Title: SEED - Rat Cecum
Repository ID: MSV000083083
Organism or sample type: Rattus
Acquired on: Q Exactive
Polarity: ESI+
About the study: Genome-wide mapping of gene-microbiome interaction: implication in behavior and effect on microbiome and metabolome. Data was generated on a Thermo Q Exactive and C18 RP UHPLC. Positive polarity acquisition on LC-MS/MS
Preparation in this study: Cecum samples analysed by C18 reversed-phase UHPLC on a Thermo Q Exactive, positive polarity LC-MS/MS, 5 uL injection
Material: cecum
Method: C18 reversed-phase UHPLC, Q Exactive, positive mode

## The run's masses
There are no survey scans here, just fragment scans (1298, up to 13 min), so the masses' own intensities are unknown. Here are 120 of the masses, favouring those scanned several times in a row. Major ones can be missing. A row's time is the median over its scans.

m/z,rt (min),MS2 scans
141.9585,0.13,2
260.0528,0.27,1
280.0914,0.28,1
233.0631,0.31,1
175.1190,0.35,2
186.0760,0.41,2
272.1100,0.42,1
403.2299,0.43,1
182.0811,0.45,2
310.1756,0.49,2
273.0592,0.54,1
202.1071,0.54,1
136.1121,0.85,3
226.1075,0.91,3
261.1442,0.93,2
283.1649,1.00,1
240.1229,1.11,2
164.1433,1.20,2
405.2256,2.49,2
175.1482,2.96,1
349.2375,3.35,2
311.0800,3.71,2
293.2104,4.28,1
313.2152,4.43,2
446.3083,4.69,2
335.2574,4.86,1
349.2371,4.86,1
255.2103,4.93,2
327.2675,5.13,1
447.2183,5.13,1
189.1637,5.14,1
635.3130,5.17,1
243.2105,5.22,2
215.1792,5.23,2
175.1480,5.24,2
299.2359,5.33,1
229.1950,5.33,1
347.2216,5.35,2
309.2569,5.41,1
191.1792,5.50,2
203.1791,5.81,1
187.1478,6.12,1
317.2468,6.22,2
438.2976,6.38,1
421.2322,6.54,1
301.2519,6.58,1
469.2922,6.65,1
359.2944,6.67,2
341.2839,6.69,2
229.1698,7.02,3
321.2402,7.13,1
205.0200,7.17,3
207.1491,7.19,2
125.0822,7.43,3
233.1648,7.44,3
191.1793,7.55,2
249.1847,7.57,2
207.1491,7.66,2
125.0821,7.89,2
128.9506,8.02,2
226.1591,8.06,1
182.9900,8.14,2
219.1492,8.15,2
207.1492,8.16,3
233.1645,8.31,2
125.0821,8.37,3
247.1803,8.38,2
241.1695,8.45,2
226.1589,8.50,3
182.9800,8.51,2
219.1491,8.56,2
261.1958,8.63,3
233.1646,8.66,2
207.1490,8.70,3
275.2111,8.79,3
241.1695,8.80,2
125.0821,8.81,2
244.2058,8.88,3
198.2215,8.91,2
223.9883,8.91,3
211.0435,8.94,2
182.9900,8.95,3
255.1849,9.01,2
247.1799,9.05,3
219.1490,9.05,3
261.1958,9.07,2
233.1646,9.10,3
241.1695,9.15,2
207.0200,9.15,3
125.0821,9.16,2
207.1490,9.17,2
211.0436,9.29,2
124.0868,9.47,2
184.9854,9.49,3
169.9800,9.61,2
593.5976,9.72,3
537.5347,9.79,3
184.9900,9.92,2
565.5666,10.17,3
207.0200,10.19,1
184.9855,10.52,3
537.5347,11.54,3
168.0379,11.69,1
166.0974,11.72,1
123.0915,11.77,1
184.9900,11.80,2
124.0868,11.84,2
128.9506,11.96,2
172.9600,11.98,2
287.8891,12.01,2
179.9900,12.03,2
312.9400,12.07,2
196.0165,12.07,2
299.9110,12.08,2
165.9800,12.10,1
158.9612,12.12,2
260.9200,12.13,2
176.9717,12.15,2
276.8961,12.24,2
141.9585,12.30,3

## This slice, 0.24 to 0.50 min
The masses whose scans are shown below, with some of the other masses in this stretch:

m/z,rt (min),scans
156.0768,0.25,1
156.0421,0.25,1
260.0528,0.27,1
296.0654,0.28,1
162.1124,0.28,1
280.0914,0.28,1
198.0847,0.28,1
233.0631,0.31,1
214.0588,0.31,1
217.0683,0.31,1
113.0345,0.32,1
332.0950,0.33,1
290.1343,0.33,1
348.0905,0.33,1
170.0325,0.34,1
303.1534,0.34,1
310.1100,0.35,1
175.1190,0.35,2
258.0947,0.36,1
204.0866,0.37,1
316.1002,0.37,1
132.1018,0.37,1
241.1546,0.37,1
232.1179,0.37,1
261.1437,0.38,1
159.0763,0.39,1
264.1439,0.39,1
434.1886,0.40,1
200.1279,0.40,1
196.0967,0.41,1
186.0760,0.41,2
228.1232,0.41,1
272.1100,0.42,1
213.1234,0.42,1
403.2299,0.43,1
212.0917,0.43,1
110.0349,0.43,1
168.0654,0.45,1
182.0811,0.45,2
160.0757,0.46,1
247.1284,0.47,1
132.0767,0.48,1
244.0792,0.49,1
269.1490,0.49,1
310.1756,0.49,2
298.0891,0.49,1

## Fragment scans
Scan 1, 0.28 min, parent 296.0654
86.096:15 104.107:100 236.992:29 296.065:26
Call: Likely Glycero-3-phosphocholine, C[N+](C)(C)CCOP(=O)([O-])OCC(O)CO (C8H20NO6P, [M+K]+). Estimated probability 0.87. Class: Glycerophospholipids.
Peak formulas, by exact mass:
86.096: C5H12N+
104.107: C5H14NO+ choline
236.992: C5H11KO6P+ (piece *CCOP(=O)([O-])OCC(O)CO)
296.065: precursor
Candidates for C8H20NO6P [M+K]+, with the chance of each:
0.87 Glycero-3-phosphocholine, C[N+](C)(C)CCOP(=O)([O-])OCC(O)CO
0.13 other

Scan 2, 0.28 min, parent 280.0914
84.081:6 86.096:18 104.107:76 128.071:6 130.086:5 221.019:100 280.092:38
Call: Appears at about the same time as scan 1, and together they fit one molecule, C8H20NO6P, as [M+K]+ there and [M+Na]+ here. Glycero-3-phosphocholine, C[N+](C)(C)CCOP(=O)([O-])OCC(O)CO; C8H20NO6P, [M+Na]+. No standard was run. Estimated probability 0.97. Class: Glycerophospholipids.
Peak formulas, by exact mass:
84.081: C5H10N+
86.096: C5H12N+
104.107: C5H14NO+ choline
128.071: C6H10NO2+
130.086: C6H12NO2+
221.019: C5H11NaO6P+ (piece *CCOP(=O)([O-])OCC(O)CO)
280.092: precursor
Candidates for C8H20NO6P [M+Na]+, with the chance of each:
0.97 Glycero-3-phosphocholine, C[N+](C)(C)CCOP(=O)([O-])OCC(O)CO
0.03 other

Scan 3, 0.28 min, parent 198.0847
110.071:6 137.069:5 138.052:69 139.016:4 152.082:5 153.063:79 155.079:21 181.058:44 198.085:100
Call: Level 2: Citrulline | C6H13N3O3 | [M+Na]+ | N(CCCC(N)C(=O)O)C(N)=O.
Peak formulas, by exact mass:
137.069: C5H10N2NaO+ loss of CH3NO2
138.052: C5H9NNaO2+ loss of CH4N2O
153.063: C5H10N2NaO2+ loss of CH3NO
155.079: C5H12N2NaO2+ loss of HNCO
181.058: C6H10N2NaO3+ loss of NH3
198.085: precursor

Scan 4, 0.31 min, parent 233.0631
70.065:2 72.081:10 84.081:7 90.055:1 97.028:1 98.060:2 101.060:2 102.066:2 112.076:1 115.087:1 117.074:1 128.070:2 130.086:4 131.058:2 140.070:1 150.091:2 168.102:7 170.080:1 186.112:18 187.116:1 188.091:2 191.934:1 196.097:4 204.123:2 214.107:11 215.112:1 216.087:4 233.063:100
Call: Fragments with one fitting formula: 128.070 C6H10NO2+, 112.076 C6H10NO+, 102.066 C3H8N3O+, 101.060 C5H9O2+, 98.060 C5H8NO+, 97.028 C5H5O2+, 90.055 C3H8NO2+, 70.065 C4H8N+. No confident formula. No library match.

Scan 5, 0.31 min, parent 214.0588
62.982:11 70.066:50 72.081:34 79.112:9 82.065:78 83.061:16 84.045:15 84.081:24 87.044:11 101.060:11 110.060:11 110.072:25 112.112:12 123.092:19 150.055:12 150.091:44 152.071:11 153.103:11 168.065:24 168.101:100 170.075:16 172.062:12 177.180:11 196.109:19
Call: Comes out with scan 3, and the two masses fit one molecule, C6H13N3O3, as [M+Na]+ there and [M+K]+ here. That would make the ion C6H13KN3O3+.

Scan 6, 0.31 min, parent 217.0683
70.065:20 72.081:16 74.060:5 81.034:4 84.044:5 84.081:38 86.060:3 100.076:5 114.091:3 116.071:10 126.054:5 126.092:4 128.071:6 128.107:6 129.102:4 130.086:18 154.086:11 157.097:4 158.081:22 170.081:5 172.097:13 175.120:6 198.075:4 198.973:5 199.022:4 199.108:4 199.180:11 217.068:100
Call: Fragments with one fitting formula: 86.060 C4H8NO+, 84.044 C4H6NO+, 81.034 C5H5O+, 74.060 C3H8NO+, 70.065 C4H8N+. Possible markers: 70.065 (proline immonium). No confident formula. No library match.

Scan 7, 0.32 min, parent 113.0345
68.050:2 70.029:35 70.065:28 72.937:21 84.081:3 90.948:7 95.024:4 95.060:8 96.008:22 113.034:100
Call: Likely Uracil, O=c1cc[nH]c(=O)[nH]1 (C4H4N2O2, [M+H]+).

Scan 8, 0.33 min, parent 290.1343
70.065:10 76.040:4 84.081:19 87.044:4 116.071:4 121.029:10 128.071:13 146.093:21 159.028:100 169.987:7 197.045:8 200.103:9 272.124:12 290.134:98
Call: Composition C11H20N3O6+; not identified further. A better scan would help confirm this. Estimated probability 0.91.
Peak formulas, by exact mass:
70.065: C4H8N+
76.040: C2H6NO2+
84.081: C5H10N+
87.044: C4H7O2+
116.071: C5H10NO2+
121.029: C7H5O2+
128.071: C6H10NO2+
146.093: C5H12N3O2+
159.028: C4H5N3O4+•
197.045: C9H9O5+
200.103: C8H14N3O3+ loss of C3H6O3
272.124: C11H18N3O5+ loss of H2O
290.134: precursor

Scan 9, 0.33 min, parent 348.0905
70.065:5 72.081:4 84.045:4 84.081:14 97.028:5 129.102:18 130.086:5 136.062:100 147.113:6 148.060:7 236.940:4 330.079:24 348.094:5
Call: Losses from the precursor: H2O to 330.079. Fragments with one fitting formula: 136.062 C5H6N5+, 129.102 C6H13N2O+, 84.081 C5H10N+, 70.065 C4H8N+. Possible markers: 136.062 (protonated adenine). Candidate ion formulas, none certain: C12H15N5NaO6+ 0.10. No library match.

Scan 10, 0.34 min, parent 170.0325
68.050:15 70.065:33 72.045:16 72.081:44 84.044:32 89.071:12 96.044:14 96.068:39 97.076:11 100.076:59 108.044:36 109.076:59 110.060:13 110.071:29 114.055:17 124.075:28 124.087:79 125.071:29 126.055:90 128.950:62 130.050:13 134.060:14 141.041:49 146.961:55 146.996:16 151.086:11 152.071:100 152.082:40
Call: Likely inorganic or metal-containing ion. A better scan would help confirm this. Estimated probability 0.78.

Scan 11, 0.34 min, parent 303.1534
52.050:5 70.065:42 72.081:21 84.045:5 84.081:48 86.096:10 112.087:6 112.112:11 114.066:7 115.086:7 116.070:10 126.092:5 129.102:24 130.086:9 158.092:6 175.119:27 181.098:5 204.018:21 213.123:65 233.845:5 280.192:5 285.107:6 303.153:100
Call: Ion formula probably C11H24N2NaO6+. This ion alone may not settle the call. Estimated probability 0.60.
Peak formulas, by exact mass:
70.065: C4H8N+
72.081: C4H10N+
84.045: C4H6NO+
84.081: C5H10N+
86.096: C5H12N+
112.112: C7H14N+
115.086: C5H11N2O+
116.070: C5H10NO2+
126.092: C7H12NO+
129.102: C6H13N2O+
130.086: C6H12NO2+
181.098: C9H13N2O2+
213.123: C10H17N2O3+
303.153: precursor

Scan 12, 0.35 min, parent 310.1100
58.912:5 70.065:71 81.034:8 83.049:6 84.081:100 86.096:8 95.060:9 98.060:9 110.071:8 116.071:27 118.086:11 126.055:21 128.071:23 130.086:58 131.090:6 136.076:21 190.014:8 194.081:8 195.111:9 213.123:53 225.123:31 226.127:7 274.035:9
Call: Fragments with one fitting formula: 136.076 C8H10NO+, 130.086 C6H12NO2+, 128.071 C6H10NO2+, 126.055 C6H8NO2+, 118.086 C5H12NO2+, 116.071 C5H10NO2+, 110.071 C5H8N3+, 98.060 C5H8NO+, 95.060 C5H7N2+, 86.096 C5H12N+, 84.081 C5H10N+, 83.049 C5H7O+, 81.034 C5H5O+, 70.065 C4H8N+. Possible markers: 136.076 (tyrosine immonium), 84.081 (lysine or pipecolate immonium), 70.065 (proline immonium). No confident formula. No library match.

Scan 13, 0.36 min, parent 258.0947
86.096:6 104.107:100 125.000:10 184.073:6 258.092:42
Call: Tentatively Methyl 2-acetamido-2-deoxy-glucopyranoside, COC1OC(CO)C(O)C(O)C1NC(C)=O or a related isomer (C9H17NO6, [M+Na]+). Estimated probability 0.57. Class: Organooxygen compounds. This ion alone may not settle the call.
Peak formulas, by exact mass:
86.096: C5H12N+
104.107: C5H14NO+
258.092: precursor

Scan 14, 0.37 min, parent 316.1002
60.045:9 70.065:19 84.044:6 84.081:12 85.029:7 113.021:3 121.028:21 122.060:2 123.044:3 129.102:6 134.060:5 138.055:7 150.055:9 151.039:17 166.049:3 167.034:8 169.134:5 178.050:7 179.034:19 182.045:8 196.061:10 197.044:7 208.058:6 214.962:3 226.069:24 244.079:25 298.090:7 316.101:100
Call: [M+Na]+ of C11H19NO8; best candidate, uncertain: N-Acetylmuramic Acid, CC(=O)NC1C(O)OC(CO)C(O)C1OC(C)C(=O)O. Estimated probability 0.64. Class: Organooxygen compounds.
Peak formulas, by exact mass:
60.045: C2H6NO+
70.065: C4H8N+
84.044: C4H6NO+
84.081: C5H10N+
85.029: C4H5O2+
113.021: C3H6NaO3+
121.028: C7H5O2+
122.060: C7H8NO+
123.044: C7H7O2+
134.060: C8H8NO+
138.055: C7H8NO2+
150.055: C8H8NO2+
151.039: C8H7O3+
166.049: C8H8NO3+
167.034: C8H7O4+
178.050: C9H8NO3+
179.034: C9H7O4+
182.045: C8H8NO4+
196.061: C9H10NO4+
197.044: C9H9O5+
208.058: C8H11NNaO4+
226.069: C8H13NNaO5+ loss of C3H6O3
244.079: C8H15NNaO6+ loss of C3H4O2
298.090: C11H17NNaO7+ loss of H2O
316.101: precursor
Candidates for C11H19NO8 [M+Na]+, with the chance of each:
0.77 N-Acetylmuramic Acid, CC(=O)NC1C(O)OC(CO)C(O)C1OC(C)C(=O)O
0.23 other

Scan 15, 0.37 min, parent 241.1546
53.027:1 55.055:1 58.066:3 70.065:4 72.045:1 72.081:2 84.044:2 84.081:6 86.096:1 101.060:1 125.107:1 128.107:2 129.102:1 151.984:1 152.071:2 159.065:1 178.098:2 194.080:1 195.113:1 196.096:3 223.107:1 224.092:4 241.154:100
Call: Ion formula probably C12H21N2O3+. Estimated probability 0.66.
Peak formulas, by exact mass:
55.055: C4H7+
58.066: C3H8N+
70.065: C4H8N+
72.045: C3H6NO+
72.081: C4H10N+
84.044: C4H6NO+
84.081: C5H10N+
86.096: C5H12N+
101.060: C5H9O2+
125.107: C7H13N2+
128.107: C7H14NO+
129.102: C6H13N2O+
152.071: C8H10NO2+ loss of C4H11NO
178.098: C11H14O2+•
195.113: C10H15N2O2+ loss of C2H6O
241.154: precursor

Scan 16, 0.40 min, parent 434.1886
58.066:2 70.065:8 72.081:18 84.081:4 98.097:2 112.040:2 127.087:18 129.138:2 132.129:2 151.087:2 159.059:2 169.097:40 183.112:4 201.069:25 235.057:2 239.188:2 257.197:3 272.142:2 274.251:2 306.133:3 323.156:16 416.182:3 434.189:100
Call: Ion formula probably C17H32N5O4S2+. Estimated probability 0.64.
Peak formulas, by exact mass:
58.066: C3H8N+
70.065: C4H8N+
72.081: C4H10N+
84.081: C5H10N+
98.097: C6H12N+
112.040: C5H6NO2+
127.087: C6H11N2O+
129.138: C7H17N2+
151.087: C8H11N2O+
159.059: C6H11N2OS+
169.097: C8H13N2O2+
257.197: C12H25N4O2+
272.142: C12H22N3O2S+
323.156: C12H27N4O2S2+
434.189: precursor

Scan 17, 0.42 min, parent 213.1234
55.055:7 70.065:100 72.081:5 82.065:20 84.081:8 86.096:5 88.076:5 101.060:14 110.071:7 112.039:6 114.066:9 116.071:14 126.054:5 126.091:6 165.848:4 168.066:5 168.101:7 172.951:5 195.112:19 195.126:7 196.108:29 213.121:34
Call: Composition C10H17N2O3+; not identified further. Estimated probability 1.00. Class: Carboxylic acids and derivatives.
Peak formulas, by exact mass:
55.055: C4H7+
70.065: C4H8N+
72.081: C4H10N+
82.065: C5H8N+
84.081: C5H10N+
86.096: C5H12N+
88.076: C4H10NO+
101.060: C5H9O2+
112.039: C5H6NO2+
116.071: C5H10NO2+ loss of C5H7NO
126.054: C6H8NO2+ loss of C4H9NO
126.091: C7H12NO+ loss of C3H5NO2
168.066: C8H10NO3+ loss of C2H7N
168.101: C9H14NO2+ loss of CH3NO
195.112: C10H15N2O2+ loss of H2O
213.121: precursor

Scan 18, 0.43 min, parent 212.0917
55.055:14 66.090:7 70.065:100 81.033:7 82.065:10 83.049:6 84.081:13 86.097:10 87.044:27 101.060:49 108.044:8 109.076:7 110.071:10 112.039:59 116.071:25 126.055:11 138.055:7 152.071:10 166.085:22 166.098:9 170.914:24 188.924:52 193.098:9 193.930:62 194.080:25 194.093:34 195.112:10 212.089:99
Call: Losses from the precursor: CH2O2 to 166.085. Fragments with one fitting formula: 152.071 C8H10NO2+, 138.055 C7H8NO2+, 126.055 C6H8NO2+, 116.071 C5H10NO2+, 112.039 C5H6NO2+, 110.071 C5H8N3+, 109.076 C6H9N2+, 108.044 C6H6NO+, 101.060 C5H9O2+, 87.044 C4H7O2+, 86.097 C5H12N+, 84.081 C5H10N+, 83.049 C5H7O+, 82.065 C5H8N+, 81.033 C5H5O+, 70.065 C4H8N+, 55.055 C4H7+. Possible markers: 70.065 (proline immonium). No confident formula. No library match.

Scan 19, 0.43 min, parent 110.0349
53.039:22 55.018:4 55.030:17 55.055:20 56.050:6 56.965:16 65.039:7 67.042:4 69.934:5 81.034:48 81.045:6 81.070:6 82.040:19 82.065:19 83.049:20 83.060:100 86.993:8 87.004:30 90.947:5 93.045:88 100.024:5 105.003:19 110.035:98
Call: Ion formula probably C4H4N3O+. Possibly formed in the source.

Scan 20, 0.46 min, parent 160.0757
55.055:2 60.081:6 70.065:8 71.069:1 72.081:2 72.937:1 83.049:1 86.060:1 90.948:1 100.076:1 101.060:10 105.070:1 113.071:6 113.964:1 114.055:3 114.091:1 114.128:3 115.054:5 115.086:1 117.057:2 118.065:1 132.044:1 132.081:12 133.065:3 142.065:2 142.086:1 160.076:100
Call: Likely formula C10H9NO ([M+H]+, ion C10H10NO+).

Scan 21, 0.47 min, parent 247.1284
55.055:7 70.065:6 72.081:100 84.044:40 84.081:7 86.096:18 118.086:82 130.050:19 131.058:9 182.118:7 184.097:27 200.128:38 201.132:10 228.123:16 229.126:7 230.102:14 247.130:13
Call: [M+H]+ of C10H18N2O5; best candidate, uncertain: gamma-glutamylvaline, CC(C)C(NC(=O)CCC(N)C(=O)O)C(=O)O. Estimated probability 0.68. Class: Carboxylic acids and derivatives.
Peak formulas, by exact mass:
55.055: C4H7+
70.065: C4H8N+
72.081: C4H10N+
84.044: C4H6NO+
84.081: C5H10N+
86.096: C5H12N+
118.086: C5H12NO2+
130.050: C5H8NO3+
184.097: C9H14NO3+ loss of CH5NO2
230.102: C10H16NO5+ loss of NH3
247.130: precursor
Candidates for C10H18N2O5 [M+H]+, with the chance of each:
0.68 gamma-glutamylvaline, CC(C)C(NC(=O)CCC(N)C(=O)O)C(=O)O
0.04 2-amino-5-[[(1S)-1-carboxybutyl]amino]-5-oxopentanoic acid, CCCC(NC(=O)CCC(N)C(=O)O)C(=O)O
0.28 other

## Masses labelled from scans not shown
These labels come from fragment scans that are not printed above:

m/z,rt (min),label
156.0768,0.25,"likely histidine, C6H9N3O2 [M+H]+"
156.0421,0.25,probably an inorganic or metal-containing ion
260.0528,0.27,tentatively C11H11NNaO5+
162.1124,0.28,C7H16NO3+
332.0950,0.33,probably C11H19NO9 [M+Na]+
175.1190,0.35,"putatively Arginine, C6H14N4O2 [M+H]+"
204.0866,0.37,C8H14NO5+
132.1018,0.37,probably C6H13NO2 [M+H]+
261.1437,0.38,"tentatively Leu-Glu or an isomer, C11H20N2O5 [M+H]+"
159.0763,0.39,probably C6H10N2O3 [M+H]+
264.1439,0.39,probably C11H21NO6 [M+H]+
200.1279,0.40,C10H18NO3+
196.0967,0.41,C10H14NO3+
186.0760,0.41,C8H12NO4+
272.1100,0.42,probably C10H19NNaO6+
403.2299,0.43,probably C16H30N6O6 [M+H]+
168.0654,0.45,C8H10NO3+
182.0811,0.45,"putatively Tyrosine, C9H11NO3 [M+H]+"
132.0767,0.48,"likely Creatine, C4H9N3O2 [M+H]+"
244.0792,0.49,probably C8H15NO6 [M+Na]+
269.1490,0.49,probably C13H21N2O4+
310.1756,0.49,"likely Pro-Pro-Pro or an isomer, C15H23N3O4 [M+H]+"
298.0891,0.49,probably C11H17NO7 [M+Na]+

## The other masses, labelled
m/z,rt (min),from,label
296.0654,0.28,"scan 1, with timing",probably [M+K]+ of the molecule that gives 280.0914 (Glycero-3-phosphocholine)
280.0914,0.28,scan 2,"Glycero-3-phosphocholine, C8H20NO6P [M+Na]+"
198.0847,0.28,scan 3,"putatively Citrulline, C6H13N3O3 [M+Na]+"
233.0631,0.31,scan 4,not assigned
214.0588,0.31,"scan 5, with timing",probably [M+K]+ of the molecule that gives 198.0847 (putatively Citrulline)
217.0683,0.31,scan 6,not assigned
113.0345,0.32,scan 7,"likely Uracil, C4H4N2O2 [M+H]+"
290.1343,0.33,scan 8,probably C11H20N3O6+
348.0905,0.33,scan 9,not assigned
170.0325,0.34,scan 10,probably an inorganic or metal-containing ion
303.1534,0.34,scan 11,tentatively C11H24N2NaO6+
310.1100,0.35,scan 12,not assigned
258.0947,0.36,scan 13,"tentatively Methyl 2-acetamido-2-deoxy-glucopyranoside or an isomer, C9H17NO6 [M+Na]+"
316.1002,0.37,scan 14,"tentatively N-Acetylmuramic Acid, C11H19NO8 [M+Na]+"
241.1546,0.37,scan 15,tentatively C12H21N2O3+
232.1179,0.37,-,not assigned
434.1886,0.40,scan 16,tentatively C17H32N5O4S2+
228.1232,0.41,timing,probably [M+H-2H2O]+ of the molecule that gives 264.1439 (C11H21NO6)
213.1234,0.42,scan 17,C10H17N2O3+
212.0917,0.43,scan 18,not assigned
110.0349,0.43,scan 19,tentatively C4H4N3O+
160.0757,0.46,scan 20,probably C10H9NO [M+H]+
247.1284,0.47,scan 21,"tentatively gamma-glutamylvaline, C10H18N2O5 [M+H]+"

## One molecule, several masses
- At 0.28 min, 2 masses probably come from one molecule, Glycero-3-phosphocholine (C8H20NO6P): 280.0914 [M+Na]+ and 296.0654 [M+K]+.
- At 0.28 min, 2 masses probably come from one molecule, putatively Citrulline (C6H13N3O3): 198.0847 [M+Na]+ and 214.0588 [M+K]+.
- At 0.39 min, 2 masses probably come from one molecule, C11H21NO6: 264.1439 [M+H]+ and 228.1232 [M+H-2H2O]+.